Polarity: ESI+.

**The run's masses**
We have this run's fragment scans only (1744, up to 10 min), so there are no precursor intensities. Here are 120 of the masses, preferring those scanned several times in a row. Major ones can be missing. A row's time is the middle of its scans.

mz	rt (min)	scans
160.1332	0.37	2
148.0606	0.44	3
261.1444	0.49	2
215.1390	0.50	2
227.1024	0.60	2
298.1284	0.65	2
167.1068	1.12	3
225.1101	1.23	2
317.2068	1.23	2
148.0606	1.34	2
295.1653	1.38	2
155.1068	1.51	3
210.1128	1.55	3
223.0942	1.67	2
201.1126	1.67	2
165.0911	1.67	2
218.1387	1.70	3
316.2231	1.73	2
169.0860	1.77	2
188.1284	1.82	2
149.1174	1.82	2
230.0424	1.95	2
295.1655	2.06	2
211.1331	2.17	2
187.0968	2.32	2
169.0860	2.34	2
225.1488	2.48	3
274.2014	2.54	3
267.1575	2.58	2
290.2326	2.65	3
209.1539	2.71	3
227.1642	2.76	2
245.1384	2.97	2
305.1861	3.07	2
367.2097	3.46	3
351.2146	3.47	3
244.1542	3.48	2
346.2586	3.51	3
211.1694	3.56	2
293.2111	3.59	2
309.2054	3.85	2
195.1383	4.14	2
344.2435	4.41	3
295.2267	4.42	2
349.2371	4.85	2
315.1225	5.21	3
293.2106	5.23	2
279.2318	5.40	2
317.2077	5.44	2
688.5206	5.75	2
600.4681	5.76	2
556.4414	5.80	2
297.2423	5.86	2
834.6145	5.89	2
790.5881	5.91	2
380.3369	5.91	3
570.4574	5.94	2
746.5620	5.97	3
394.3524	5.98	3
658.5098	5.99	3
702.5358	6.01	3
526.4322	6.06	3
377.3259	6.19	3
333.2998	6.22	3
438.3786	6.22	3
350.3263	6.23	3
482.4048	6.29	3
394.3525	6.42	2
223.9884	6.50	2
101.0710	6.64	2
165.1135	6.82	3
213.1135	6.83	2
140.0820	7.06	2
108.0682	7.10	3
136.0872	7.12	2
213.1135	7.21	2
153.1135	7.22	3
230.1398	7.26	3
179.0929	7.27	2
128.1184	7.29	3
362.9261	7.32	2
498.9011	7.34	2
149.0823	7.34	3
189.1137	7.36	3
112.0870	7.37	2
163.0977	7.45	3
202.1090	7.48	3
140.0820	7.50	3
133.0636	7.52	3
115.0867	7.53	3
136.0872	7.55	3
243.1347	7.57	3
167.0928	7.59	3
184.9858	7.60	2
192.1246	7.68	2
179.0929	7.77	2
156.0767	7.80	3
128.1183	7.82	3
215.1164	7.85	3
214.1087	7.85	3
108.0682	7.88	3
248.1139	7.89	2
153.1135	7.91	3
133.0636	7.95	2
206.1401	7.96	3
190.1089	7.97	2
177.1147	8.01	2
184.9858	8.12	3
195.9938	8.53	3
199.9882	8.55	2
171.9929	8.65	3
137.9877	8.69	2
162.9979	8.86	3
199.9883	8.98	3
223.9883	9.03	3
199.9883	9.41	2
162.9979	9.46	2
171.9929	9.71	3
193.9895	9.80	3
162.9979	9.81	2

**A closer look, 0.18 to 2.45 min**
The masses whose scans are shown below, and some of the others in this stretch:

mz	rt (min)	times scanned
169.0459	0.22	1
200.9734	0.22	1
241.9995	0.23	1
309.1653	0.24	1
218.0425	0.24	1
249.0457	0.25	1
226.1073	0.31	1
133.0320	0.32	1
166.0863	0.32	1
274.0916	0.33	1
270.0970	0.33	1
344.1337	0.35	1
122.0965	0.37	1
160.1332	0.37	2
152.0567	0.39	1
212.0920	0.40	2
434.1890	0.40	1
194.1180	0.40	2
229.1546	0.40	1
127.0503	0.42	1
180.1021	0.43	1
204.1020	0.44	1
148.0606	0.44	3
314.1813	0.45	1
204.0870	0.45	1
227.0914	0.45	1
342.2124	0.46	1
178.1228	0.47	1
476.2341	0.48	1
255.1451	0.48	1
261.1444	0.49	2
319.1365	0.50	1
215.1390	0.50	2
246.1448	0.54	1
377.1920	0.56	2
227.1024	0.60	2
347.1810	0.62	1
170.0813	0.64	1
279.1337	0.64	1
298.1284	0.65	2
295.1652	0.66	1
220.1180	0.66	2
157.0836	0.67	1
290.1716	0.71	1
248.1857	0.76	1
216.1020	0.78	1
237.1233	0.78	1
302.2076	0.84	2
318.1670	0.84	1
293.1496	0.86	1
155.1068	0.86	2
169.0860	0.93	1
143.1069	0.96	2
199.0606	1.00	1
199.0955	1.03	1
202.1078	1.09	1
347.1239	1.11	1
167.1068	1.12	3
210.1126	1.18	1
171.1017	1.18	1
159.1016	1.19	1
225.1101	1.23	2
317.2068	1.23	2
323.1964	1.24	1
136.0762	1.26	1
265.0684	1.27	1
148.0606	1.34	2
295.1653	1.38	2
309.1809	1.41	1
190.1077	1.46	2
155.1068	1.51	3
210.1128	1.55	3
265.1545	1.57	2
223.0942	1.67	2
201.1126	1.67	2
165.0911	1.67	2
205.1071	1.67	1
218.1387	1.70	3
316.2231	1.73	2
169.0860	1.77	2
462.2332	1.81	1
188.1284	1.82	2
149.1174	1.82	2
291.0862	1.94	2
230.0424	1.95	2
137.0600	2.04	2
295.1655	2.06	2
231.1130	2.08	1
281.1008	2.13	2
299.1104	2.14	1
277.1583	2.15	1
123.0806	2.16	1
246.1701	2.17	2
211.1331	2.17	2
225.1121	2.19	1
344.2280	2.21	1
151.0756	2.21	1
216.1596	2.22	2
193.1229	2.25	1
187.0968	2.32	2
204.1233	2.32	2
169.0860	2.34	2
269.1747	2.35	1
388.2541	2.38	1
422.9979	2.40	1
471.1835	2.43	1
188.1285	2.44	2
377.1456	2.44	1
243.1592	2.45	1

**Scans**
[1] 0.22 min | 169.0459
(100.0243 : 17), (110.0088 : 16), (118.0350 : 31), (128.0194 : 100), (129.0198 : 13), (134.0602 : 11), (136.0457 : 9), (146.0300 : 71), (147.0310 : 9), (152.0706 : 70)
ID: Probably not a sample metabolite as such: magnesium adduct ion, MgC5H9N2O3+. A better scan would help confirm this. Confidence 0.91.

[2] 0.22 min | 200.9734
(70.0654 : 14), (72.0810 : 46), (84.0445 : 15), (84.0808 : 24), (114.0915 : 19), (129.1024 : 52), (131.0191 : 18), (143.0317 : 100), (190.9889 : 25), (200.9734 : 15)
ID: Probably not a sample metabolite as such: calcium adduct ion, CaC8H3NO3+. A better scan would help confirm this. Confidence 0.91.

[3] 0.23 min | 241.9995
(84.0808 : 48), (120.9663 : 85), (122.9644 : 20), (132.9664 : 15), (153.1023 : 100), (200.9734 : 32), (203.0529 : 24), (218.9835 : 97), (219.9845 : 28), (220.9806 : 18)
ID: Reads as inorganic or metal-containing ion. A better scan would help confirm this. Confidence 0.78.

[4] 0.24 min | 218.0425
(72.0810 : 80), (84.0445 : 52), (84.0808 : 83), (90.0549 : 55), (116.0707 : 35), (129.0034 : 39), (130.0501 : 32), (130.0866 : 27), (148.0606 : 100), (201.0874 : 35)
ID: Low-mass fragments fit 130.0501 C5H8NO3+, 90.0549 C3H8NO2+, 84.0445 C4H6NO+. Candidate ion formulas, none certain: C6H13KNO5+, score 0.09.

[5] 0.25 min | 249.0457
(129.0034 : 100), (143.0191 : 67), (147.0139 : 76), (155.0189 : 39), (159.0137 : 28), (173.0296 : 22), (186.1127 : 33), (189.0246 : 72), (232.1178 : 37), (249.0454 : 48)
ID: Mass differences fit C2H4O2 to 189.0246.

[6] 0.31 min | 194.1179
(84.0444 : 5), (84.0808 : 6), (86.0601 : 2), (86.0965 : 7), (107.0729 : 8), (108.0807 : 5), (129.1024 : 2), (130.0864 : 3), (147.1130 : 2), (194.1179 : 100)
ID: Likely formula C11H15NO2 ([M+H]+, ion C11H16NO2+). Confidence 0.76.
Peak assignments:
m/z 84.0444 C4H6NO+
m/z 84.0808 C5H10N+
m/z 86.0601 C4H8NO+
m/z 86.0965 C5H12N+
m/z 107.0729 C7H9N+•
m/z 108.0807 C7H10N+ loss of C4H6O2
m/z 130.0864 C6H12NO2+ loss of C5H4
m/z 194.1179 C11H16NO2+ (precursor)

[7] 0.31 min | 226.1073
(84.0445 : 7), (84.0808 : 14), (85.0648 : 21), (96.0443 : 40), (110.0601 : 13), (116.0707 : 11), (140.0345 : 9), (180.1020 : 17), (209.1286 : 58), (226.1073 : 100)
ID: The ion is C11H16NO4+. Confidence 0.99.
Peak assignments:
m/z 84.0445 C4H6NO+
m/z 84.0808 C5H10N+
m/z 85.0648 C5H9O+
m/z 96.0443 C5H6NO+
m/z 110.0601 C6H8NO+
m/z 116.0707 C5H10NO2+
m/z 140.0345 C6H6NO3+ loss of C5H10O
m/z 180.1020 C10H14NO2+ loss of CH2O2
m/z 226.1073 C11H16NO4+ (precursor)
Chance of each structure for C11H15NO4 [M+H]+:
O=C(O)C1CCCN1Cc1ccc(CO)o1 (0.11)
none of these (0.89)

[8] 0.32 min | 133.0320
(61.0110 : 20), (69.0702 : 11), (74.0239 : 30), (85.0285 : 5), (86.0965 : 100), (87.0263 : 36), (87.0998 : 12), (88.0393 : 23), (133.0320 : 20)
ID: Mass differences fit CH2O2 to 87.0263. Low-mass fragments fit 69.0702 C5H9+.

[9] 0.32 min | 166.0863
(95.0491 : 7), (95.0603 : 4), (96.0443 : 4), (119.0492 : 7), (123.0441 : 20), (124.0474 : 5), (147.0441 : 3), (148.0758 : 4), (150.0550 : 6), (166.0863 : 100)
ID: Likely formula C9H11NO2 ([M+H]+, ion C9H12NO2+). Confidence 0.80.
Peak assignments:
m/z 95.0491 C6H7O+ loss of C3H5NO
m/z 96.0443 C5H6NO+ loss of C4H6O
m/z 119.0492 C8H7O+ loss of CH5NO
m/z 123.0441 C7H7O2+ loss of C2H5N
m/z 148.0758 C9H10NO+ loss of H2O
m/z 150.0550 C8H8NO2+ loss of CH4
m/z 166.0863 C9H12NO2+ (precursor)

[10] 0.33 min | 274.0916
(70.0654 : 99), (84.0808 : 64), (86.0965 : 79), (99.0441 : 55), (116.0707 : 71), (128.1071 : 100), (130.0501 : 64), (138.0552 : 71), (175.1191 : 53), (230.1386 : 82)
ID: Best ion formula, uncertain: C11H16NO7+. A better scan would help confirm this. Confidence 0.79.
Peak assignments:
m/z 70.0654 C4H8N+
m/z 84.0808 C5H10N+
m/z 86.0965 C5H12N+
m/z 99.0441 C5H7O2+
m/z 116.0707 C5H10NO2+
m/z 128.1071 C7H14NO+
m/z 130.0501 C5H8NO3+
m/z 138.0552 C7H8NO2+

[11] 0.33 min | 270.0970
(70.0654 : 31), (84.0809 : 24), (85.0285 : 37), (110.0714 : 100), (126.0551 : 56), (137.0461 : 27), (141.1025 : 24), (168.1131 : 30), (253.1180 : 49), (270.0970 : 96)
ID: Best ion formula, uncertain: C12H16NO6+. Another ion of the same compound would help confirm this.

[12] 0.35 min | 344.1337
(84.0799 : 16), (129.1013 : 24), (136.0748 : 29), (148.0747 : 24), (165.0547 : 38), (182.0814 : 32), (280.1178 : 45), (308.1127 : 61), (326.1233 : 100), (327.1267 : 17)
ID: Likely N-Fructosyl tyrosine, O=C(O)C(Cc1ccc(O)cc1)NCC1(O)OC(CO)C(O)C1O or a close isomer (C15H21NO8, [M+H]+). Confidence 0.88. Likely class: Carboxylic acids and derivatives.
Peak assignments:
m/z 84.0799 C5H10N+
m/z 136.0748 C8H10NO+
m/z 165.0547 C9H9O3+
m/z 182.0814 C9H12NO3+
m/z 280.1178 C14H18NO5+ loss of CH2O2 + H2O
m/z 308.1127 C15H18NO6+ loss of 2 H2O
m/z 326.1233 C15H20NO7+ loss of H2O
Chance of each structure for C15H21NO8 [M+H]+:
N-Fructosyl tyrosine, O=C(O)C(Cc1ccc(O)cc1)NCC1(O)OC(CO)C(O)C1O (0.27)
N-(1-deoxy-fructopyranos-1-yl)-tyrosine betaine, O=C(O)C(Cc1ccc(O)cc1)NCC1(O)OCC(O)C(O)C1O (0.15)
O=C(O)C(Cc1ccc(O)cc1)NCC(=O)C(O)C(O)C(O)CO (0.03)
none of these (0.55)

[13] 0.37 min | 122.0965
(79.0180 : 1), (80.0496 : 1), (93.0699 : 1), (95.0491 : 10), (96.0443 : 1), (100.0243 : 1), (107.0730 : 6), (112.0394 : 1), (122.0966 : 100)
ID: Likely formula C8H11N ([M+H]+, ion C8H12N+).

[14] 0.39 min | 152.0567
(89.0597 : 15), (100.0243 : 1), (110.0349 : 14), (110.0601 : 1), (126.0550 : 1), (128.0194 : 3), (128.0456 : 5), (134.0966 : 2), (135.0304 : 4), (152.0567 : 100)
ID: The ion is C5H6N5O+.

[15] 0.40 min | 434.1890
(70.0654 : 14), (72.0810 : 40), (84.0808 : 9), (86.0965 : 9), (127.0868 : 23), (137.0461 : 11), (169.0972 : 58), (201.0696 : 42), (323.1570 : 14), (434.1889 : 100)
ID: Likely formula C17H31N5O4S2 ([M+H]+, ion C17H32N5O4S2+). Confidence 0.86. Likely class: Carboxylic acids and derivatives.
Peak assignments:
m/z 70.0654 C4H8N+
m/z 72.0810 C4H10N+
m/z 84.0808 C5H10N+
m/z 86.0965 C5H12N+
m/z 127.0868 C6H11N2O+
m/z 169.0972 C8H13N2O2+
m/z 323.1570 C12H27N4O2S2+
m/z 434.1889 C17H32N5O4S2+ (precursor)

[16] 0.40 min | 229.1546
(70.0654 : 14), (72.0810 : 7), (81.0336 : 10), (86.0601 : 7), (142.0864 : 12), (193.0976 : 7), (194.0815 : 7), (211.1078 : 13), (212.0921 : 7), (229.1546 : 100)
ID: The ion is C11H21N2O3+. A better scan would help confirm this. Confidence 0.97.
Peak assignments:
m/z 70.0654 C4H8N+
m/z 72.0810 C4H10N+
m/z 81.0336 C5H5O+
m/z 86.0601 C4H8NO+
m/z 142.0864 C7H12NO2+ loss of C4H9NO
m/z 229.1546 C11H21N2O3+ (precursor)

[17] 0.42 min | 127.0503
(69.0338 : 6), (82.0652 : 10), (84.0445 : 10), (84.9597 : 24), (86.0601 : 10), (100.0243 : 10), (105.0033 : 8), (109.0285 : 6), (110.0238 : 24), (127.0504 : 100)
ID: The ion is C5H7N2O2+.

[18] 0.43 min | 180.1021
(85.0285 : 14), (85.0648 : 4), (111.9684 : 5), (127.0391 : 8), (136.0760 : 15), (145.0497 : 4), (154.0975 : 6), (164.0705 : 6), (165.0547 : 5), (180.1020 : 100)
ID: Low-mass fragments fit 136.0760 C8H10NO+, 85.0648 C5H9O+, 85.0285 C4H5O2+.

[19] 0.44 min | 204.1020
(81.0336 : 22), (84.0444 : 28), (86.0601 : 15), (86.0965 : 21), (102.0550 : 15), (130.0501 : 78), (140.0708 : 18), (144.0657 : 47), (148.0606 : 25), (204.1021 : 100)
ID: Best ion formula, uncertain: C12H14NO2+. A better scan would help confirm this.

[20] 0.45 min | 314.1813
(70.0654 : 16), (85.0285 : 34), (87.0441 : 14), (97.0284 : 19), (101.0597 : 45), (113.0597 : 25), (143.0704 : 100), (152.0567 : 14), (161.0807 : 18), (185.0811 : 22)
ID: Likely formula C12H24O8 ([M+NH4]+, ion C12H28NO8+). Confidence 0.80.
Peak assignments:
m/z 85.0285 C4H5O2+
m/z 87.0441 C4H7O2+
m/z 97.0284 C5H5O2+
m/z 101.0597 C5H9O2+
m/z 113.0597 C6H9O2+
m/z 143.0704 C7H11O3+
m/z 161.0807 C7H13O4+
m/z 185.0811 C9H13O4+

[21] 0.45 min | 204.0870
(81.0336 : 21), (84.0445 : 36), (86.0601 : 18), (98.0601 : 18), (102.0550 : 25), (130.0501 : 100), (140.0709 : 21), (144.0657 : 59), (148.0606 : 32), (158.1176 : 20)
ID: Tentatively 2-(propanoylamino)pentanedioic acid, CCC(=O)NC(CCC(=O)O)C(=O)O or a related isomer (C8H13NO5, [M+H]+). Confidence 0.58. Likely class: Carboxylic acids and derivatives.
Peak assignments:
m/z 81.0336 C5H5O+
m/z 84.0445 C4H6NO+
m/z 86.0601 C4H8NO+
m/z 98.0601 C5H8NO+
m/z 102.0550 C4H8NO2+
m/z 130.0501 C5H8NO3+ loss of C3H6O2
m/z 140.0709 C7H10NO2+ loss of CH2O2 + H2O
m/z 144.0657 C6H10NO3+ loss of C2H4O2
m/z 148.0606 C5H10NO4+ loss of C3H4O
Chance of each structure for C8H13NO5 [M+H]+:
2-(propanoylamino)pentanedioic acid, CCC(=O)NC(CCC(=O)O)C(=O)O (0.41)
none of these (0.59)

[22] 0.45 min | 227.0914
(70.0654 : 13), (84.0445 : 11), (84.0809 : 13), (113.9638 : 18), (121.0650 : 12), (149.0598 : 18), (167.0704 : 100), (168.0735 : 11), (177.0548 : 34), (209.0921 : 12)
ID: Mass differences fit C2H4O2 to 167.0704. Low-mass fragments fit 121.0650 C8H9O+, 84.0809 C5H10N+, 84.0445 C4H6NO+, 70.0654 C4H8N+.

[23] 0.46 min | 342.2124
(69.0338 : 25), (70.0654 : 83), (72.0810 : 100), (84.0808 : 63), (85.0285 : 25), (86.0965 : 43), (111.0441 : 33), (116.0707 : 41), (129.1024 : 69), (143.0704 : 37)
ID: Best ion formula, uncertain: C14H32NO8+. This spectrum alone may not be enough to confirm it. Confidence 0.67.
Peak assignments:
m/z 69.0338 C4H5O+
m/z 85.0285 C4H5O2+
m/z 111.0441 C6H7O2+
m/z 143.0704 C7H11O3+

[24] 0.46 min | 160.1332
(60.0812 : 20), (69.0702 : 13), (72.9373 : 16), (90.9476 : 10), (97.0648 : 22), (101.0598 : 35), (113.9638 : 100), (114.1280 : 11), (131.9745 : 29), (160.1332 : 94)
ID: The ion is C8H18NO2+.

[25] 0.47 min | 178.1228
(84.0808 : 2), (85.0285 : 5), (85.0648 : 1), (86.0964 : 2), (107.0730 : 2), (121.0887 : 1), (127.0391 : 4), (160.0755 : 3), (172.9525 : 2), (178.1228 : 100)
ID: Low-mass fragments fit 86.0964 C5H12N+, 85.0648 C5H9O+, 84.0808 C5H10N+.

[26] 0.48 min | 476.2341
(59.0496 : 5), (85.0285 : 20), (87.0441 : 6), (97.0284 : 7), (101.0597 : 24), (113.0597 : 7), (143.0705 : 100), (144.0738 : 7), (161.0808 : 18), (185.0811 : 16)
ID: Likely formula C18H34O13 ([M+NH4]+, ion C18H38NO13+). Confidence 0.81.
Peak assignments:
m/z 59.0496 C3H7O+
m/z 85.0285 C4H5O2+
m/z 87.0441 C4H7O2+
m/z 97.0284 C5H5O2+
m/z 101.0597 C5H9O2+
m/z 113.0597 C6H9O2+
m/z 143.0705 C7H11O3+
m/z 161.0808 C7H13O4+
m/z 185.0811 C9H13O4+

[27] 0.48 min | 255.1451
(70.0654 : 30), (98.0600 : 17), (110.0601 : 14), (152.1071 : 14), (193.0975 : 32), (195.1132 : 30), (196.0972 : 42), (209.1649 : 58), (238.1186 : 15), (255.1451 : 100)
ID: The ion is C11H19N4O3+. Confidence 0.99.
Peak assignments:
m/z 70.0654 C4H8N+
m/z 98.0600 C5H8NO+
m/z 110.0601 C6H8NO+
m/z 152.1071 C9H14NO+
m/z 193.0975 C10H13N2O2+ loss of CH6N2O
m/z 195.1132 C10H15N2O2+ loss of CH4N2O
m/z 196.0972 C10H14NO3+ loss of CH5N3
m/z 238.1186 C11H16N3O3+ loss of NH3
m/z 255.1451 C11H19N4O3+ (precursor)

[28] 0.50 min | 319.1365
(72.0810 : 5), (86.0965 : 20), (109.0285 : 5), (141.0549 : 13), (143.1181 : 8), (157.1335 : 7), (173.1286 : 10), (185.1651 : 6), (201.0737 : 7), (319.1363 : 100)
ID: Appears at about the same time as scan 20, and together they fit one molecule, C12H24O8, as [M+NH4]+ there and [M+Na]+ here. Without that clue: Low-mass fragments fit 173.1286 C8H17N2O2+, 157.1335 C8H17N2O+, 143.1181 C7H15N2O+, 141.0549 C7H9O3+, 109.0285 C6H5O2+, 86.0965 C5H12N+, 72.0810 C4H10N+.

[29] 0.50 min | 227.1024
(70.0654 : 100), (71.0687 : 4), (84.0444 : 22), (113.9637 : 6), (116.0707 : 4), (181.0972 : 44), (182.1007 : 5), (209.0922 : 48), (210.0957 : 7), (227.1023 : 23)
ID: Likely Cyclo(Pro-Glu), O=C(O)CCC1NC(=O)C2CCCN2C1=O or a close isomer (C10H14N2O4, [M+H]+). Confidence 0.73. Likely class: Carboxylic acids and derivatives.
Peak assignments:
m/z 70.0654 C4H8N+
m/z 84.0444 C4H6NO+
m/z 116.0707 C5H10NO2+
m/z 181.0972 C9H13N2O2+ loss of CH2O2
m/z 209.0922 C10H13N2O3+ loss of H2O
m/z 227.1023 C10H15N2O4+ (precursor)

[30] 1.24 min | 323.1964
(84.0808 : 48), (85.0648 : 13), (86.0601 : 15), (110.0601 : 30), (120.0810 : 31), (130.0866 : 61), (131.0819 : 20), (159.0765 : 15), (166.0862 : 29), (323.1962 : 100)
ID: Best ion formula, uncertain: C17H27N2O4+. Confidence 0.69.
Peak assignments:
m/z 84.0808 C5H10N+
m/z 85.0648 C5H9O+
m/z 86.0601 C4H8NO+
m/z 110.0601 C6H8NO+
m/z 120.0810 C8H10N+
m/z 130.0866 C6H12NO2+
m/z 131.0819 C5H11N2O2+
m/z 159.0765 C6H11N2O3+
m/z 166.0862 C9H12NO2+
m/z 323.1962 C17H27N2O4+ (precursor)

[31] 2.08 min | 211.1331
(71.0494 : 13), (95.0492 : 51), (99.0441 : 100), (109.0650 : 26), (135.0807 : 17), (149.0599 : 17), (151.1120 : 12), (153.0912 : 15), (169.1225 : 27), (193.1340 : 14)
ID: The ion is C12H19O3+. Confidence 1.00.
Peak assignments:
m/z 71.0494 C4H7O+
m/z 95.0492 C6H7O+
m/z 99.0441 C5H7O2+
m/z 109.0650 C7H9O+
m/z 135.0807 C9H11O+ loss of C3H8O2
m/z 149.0599 C9H9O2+
m/z 151.1120 C10H15O+ loss of C2H4O2
m/z 153.0912 C9H13O2+ loss of C3H6O
m/z 169.1225 C10H17O2+ loss of C2H2O

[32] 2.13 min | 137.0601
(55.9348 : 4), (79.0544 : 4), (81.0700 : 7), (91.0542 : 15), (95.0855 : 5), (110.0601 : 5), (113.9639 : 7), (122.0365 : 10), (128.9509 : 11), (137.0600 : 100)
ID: The ion is C8H9O2+. Confidence 0.99.
Peak assignments:
m/z 79.0544 C6H7+ loss of C2H2O2
m/z 81.0700 C6H9+ loss of C2O2
m/z 91.0542 C7H7+ loss of CH2O2
m/z 122.0365 C7H6O2+•
m/z 137.0600 C8H9O2+ (precursor)

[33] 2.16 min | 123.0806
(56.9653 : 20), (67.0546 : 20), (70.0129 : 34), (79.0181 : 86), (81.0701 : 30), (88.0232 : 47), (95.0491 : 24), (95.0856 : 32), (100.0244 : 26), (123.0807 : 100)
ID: Likely formula C8H10O ([M+H]+, ion C8H11O+). Confidence 0.94.
Peak assignments:
m/z 67.0546 C5H7+ loss of C3H4O
m/z 79.0181 C5H3O+ loss of C3H8
m/z 81.0701 C6H9+ loss of C2H2O
m/z 95.0491 C6H7O+ loss of C2H4
m/z 95.0856 C7H11+ loss of CO
m/z 123.0807 C8H11O+ (precursor)

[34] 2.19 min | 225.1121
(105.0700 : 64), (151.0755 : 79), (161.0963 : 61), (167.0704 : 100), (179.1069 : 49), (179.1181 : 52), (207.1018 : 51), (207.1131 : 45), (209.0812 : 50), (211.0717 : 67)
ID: The ion is C12H17O4+. Confidence 1.00.
Peak assignments:
m/z 105.0700 C8H9+
m/z 151.0755 C9H11O2+ loss of C3H6O2
m/z 161.0963 C11H13O+ loss of CH2O2 + H2O
m/z 167.0704 C9H11O3+ loss of C3H6O
m/z 179.1069 C11H15O2+ loss of CH2O2
m/z 207.1018 C12H15O3+ loss of H2O
m/z 209.0812 C11H13O4+ loss of CH4

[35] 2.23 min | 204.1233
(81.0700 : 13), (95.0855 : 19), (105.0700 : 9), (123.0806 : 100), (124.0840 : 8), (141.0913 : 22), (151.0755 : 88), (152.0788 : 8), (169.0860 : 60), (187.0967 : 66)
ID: The ion is C9H18NO4+. Confidence 1.00.
Peak assignments:
m/z 81.0700 C6H9+
m/z 95.0855 C7H11+
m/z 105.0700 C8H9+
m/z 123.0806 C8H11O+
m/z 141.0913 C8H13O2+ loss of CH5NO2
m/z 151.0755 C9H11O2+ loss of 2 H2O + NH3
m/z 169.0860 C9H13O3+ loss of H2O + NH3
m/z 187.0967 C9H15O4+ loss of NH3

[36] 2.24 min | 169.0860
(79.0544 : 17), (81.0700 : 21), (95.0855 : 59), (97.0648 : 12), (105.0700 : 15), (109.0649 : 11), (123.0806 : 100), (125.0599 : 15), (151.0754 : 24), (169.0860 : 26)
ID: The ion is C9H13O3+. Confidence 1.00.
Peak assignments:
m/z 79.0544 C6H7+ loss of C3H6O3
m/z 81.0700 C6H9+ loss of C3H4O3
m/z 95.0855 C7H11+ loss of C2H2O3
m/z 97.0648 C6H9O+ loss of C3H4O2
m/z 105.0700 C8H9+ loss of CH2O2 + H2O
m/z 109.0649 C7H9O+ loss of C2H4O2
m/z 123.0806 C8H11O+ loss of CH2O2
m/z 125.0599 C7H9O2+ loss of C2H4O
m/z 151.0754 C9H11O2+ loss of H2O
m/z 169.0860 C9H13O3+ (precursor)

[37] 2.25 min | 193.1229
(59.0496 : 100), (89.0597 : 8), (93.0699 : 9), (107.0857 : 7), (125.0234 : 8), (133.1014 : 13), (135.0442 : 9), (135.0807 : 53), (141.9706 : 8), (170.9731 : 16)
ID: The ion is C12H17O2+. Confidence 1.00.
Peak assignments:
m/z 59.0496 C3H7O+
m/z 93.0699 C7H9+
m/z 107.0857 C8H11+ loss of C4H6O2
m/z 133.1014 C10H13+ loss of C2H4O2
m/z 135.0442 C8H7O2+ loss of C4H10
m/z 135.0807 C9H11O+ loss of C3H6O
Chance of each structure for C12H16O2 [M+H]+:
4-Methyl-2-(1-phenylethyl)-1,3-dioxolane, CC1COC(C(C)c2ccccc2)O1 (0.19)
none of these (0.81)

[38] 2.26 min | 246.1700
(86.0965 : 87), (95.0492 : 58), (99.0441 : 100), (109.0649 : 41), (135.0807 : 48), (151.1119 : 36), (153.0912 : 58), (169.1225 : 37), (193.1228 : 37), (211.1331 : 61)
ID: The ion is C12H24NO4+. Confidence 1.00.
Peak assignments:
m/z 95.0492 C6H7O+
m/z 99.0441 C5H7O2+
m/z 109.0649 C7H9O+
m/z 135.0807 C9H11O+
m/z 151.1119 C10H15O+
m/z 153.0912 C9H13O2+
m/z 169.1225 C10H17O2+ loss of C2H7NO2
m/z 193.1228 C12H17O2+ loss of 2 H2O + NH3
m/z 211.1331 C12H19O3+ loss of H2O + NH3

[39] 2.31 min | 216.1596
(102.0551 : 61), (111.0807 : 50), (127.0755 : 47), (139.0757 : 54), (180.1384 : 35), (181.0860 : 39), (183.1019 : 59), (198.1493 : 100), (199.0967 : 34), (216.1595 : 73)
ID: Likely formula C11H21NO3 ([M+H]+, ion C11H22NO3+). Confidence 0.74.
Peak assignments:
m/z 102.0551 C4H8NO2+
m/z 111.0807 C7H11O+
m/z 127.0755 C7H11O2+ loss of C4H11NO
m/z 139.0757 C8H11O2+
m/z 180.1384 C11H18NO+ loss of 2 H2O
m/z 198.1493 C11H20NO2+ loss of H2O
m/z 216.1595 C11H22NO3+ (precursor)

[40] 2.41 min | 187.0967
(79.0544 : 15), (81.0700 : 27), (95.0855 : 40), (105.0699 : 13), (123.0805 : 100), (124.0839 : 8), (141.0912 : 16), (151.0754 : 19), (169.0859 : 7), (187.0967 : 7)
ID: The ion is C9H15O4+. Confidence 1.00.
Peak assignments:
m/z 79.0544 C6H7+
m/z 81.0700 C6H9+
m/z 95.0855 C7H11+ loss of C2H4O4
m/z 105.0699 C8H9+
m/z 123.0805 C8H11O+ loss of CH2O2 + H2O
m/z 141.0912 C8H13O2+ loss of CH2O2
m/z 151.0754 C9H11O2+ loss of 2 H2O
m/z 169.0859 C9H13O3+ loss of H2O
m/z 187.0967 C9H15O4+ (precursor)

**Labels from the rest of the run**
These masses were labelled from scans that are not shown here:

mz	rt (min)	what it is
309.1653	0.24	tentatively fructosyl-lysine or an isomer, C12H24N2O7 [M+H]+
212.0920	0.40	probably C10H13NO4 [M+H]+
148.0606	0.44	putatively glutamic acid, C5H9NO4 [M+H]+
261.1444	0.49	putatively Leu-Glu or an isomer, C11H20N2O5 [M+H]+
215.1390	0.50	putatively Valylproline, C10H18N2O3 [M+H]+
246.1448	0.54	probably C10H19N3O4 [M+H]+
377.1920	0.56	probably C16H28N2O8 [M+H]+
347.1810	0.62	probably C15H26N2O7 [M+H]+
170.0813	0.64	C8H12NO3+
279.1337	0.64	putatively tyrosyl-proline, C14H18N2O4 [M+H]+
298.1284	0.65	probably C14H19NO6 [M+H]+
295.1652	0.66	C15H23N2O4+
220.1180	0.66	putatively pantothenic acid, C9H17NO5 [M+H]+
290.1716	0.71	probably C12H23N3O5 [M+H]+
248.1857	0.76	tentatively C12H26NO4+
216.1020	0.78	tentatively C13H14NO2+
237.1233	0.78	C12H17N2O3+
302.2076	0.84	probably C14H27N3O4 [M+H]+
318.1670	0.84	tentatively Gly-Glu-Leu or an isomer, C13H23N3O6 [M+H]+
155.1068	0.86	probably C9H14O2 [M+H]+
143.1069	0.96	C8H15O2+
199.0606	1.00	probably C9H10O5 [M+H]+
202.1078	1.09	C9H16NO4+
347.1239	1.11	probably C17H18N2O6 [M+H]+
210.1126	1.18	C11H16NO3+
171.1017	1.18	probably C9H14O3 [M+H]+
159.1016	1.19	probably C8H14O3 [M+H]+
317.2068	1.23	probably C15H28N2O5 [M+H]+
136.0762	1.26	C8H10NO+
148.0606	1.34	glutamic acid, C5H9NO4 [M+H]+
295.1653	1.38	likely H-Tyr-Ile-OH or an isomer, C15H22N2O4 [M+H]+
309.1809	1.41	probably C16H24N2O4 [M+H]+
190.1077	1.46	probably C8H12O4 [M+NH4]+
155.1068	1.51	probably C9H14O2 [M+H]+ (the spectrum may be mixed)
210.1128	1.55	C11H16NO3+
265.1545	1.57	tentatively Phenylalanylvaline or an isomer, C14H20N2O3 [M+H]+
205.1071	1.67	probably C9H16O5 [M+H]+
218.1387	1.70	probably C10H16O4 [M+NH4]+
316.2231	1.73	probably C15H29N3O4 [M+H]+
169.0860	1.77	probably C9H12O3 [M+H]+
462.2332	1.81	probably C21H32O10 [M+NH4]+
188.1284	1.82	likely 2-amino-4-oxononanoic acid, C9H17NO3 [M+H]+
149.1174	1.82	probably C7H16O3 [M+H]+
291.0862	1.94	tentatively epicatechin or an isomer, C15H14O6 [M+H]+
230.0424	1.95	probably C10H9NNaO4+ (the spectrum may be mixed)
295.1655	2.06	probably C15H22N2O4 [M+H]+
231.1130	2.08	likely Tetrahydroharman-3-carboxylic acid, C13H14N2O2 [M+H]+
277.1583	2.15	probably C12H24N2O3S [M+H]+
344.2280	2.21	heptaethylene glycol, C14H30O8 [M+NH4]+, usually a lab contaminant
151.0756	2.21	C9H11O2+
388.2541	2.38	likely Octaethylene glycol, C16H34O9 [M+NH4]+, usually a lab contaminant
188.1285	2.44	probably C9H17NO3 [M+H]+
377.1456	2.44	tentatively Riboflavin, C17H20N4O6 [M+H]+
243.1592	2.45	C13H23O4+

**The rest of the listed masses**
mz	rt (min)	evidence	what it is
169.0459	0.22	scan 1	probably a magnesium adduct ion
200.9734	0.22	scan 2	probably a calcium adduct ion
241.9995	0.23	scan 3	probably an inorganic or metal-containing ion
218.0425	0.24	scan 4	unknown
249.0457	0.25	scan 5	unknown
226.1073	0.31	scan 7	C11H16NO4+
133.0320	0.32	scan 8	unknown
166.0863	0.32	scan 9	probably C9H11NO2 [M+H]+
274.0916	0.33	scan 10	tentatively C11H16NO7+
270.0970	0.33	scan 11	tentatively C12H16NO6+
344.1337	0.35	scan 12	likely N-Fructosyl tyrosine or an isomer, C15H21NO8 [M+H]+
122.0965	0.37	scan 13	probably C8H11N [M+H]+
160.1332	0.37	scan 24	probably C8H18NO2+
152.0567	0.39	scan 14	probably C5H6N5O+
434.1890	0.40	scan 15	probably C17H31N5O4S2 [M+H]+
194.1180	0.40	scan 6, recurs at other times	probably C11H15NO2 [M+H]+ (perhaps background, or a peak's tail)
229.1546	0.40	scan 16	probably C11H21N2O3+
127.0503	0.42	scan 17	probably C5H7N2O2+
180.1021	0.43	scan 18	unknown
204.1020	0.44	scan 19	tentatively C12H14NO2+
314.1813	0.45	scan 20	probably C12H24O8 [M+NH4]+
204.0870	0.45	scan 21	tentatively 2-(propanoylamino)pentanedioic acid or an isomer, C8H13NO5 [M+H]+
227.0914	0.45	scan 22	unknown
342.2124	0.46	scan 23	tentatively C14H32NO8+
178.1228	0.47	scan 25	unknown
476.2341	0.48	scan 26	probably C18H34O13 [M+NH4]+
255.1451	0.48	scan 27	C11H19N4O3+
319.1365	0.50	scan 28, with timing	probably [M+Na]+ of the molecule that gives 314.1813 (C12H24O8)
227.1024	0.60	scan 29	likely Cyclo(Pro-Glu) or an isomer, C10H14N2O4 [M+H]+
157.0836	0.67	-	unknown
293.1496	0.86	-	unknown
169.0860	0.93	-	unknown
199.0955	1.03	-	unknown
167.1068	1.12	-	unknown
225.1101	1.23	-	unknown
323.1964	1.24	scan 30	tentatively C17H27N2O4+
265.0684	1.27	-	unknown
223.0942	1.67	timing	probably [M+Na]+ of the molecule that gives 218.1387 (C10H16O4)
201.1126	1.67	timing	probably [M+H]+ of the molecule that gives 218.1387 (C10H16O4)
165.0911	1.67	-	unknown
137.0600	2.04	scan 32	C8H9O2+
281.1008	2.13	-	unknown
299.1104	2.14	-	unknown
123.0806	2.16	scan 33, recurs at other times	probably C8H10O [M+H]+ (perhaps background, or a peak's tail)
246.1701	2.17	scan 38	C12H24NO4+
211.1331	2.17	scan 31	C12H19O3+
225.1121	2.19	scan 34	C12H17O4+
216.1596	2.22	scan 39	probably C11H21NO3 [M+H]+
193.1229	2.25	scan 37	C12H17O2+
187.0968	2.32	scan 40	C9H15O4+
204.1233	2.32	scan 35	C9H18NO4+
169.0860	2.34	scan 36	C9H13O3+
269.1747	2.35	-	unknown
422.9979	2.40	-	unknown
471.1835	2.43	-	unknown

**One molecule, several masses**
- At 0.45 min, 2 masses probably come from one molecule, C12H24O8: 314.1813 [M+NH4]+ and 319.1365 [M+Na]+.
- At 1.70 min, 3 masses probably come from one molecule, C10H16O4: 218.1387 [M+NH4]+, 201.1126 [M+H]+ and 223.0942 [M+Na]+.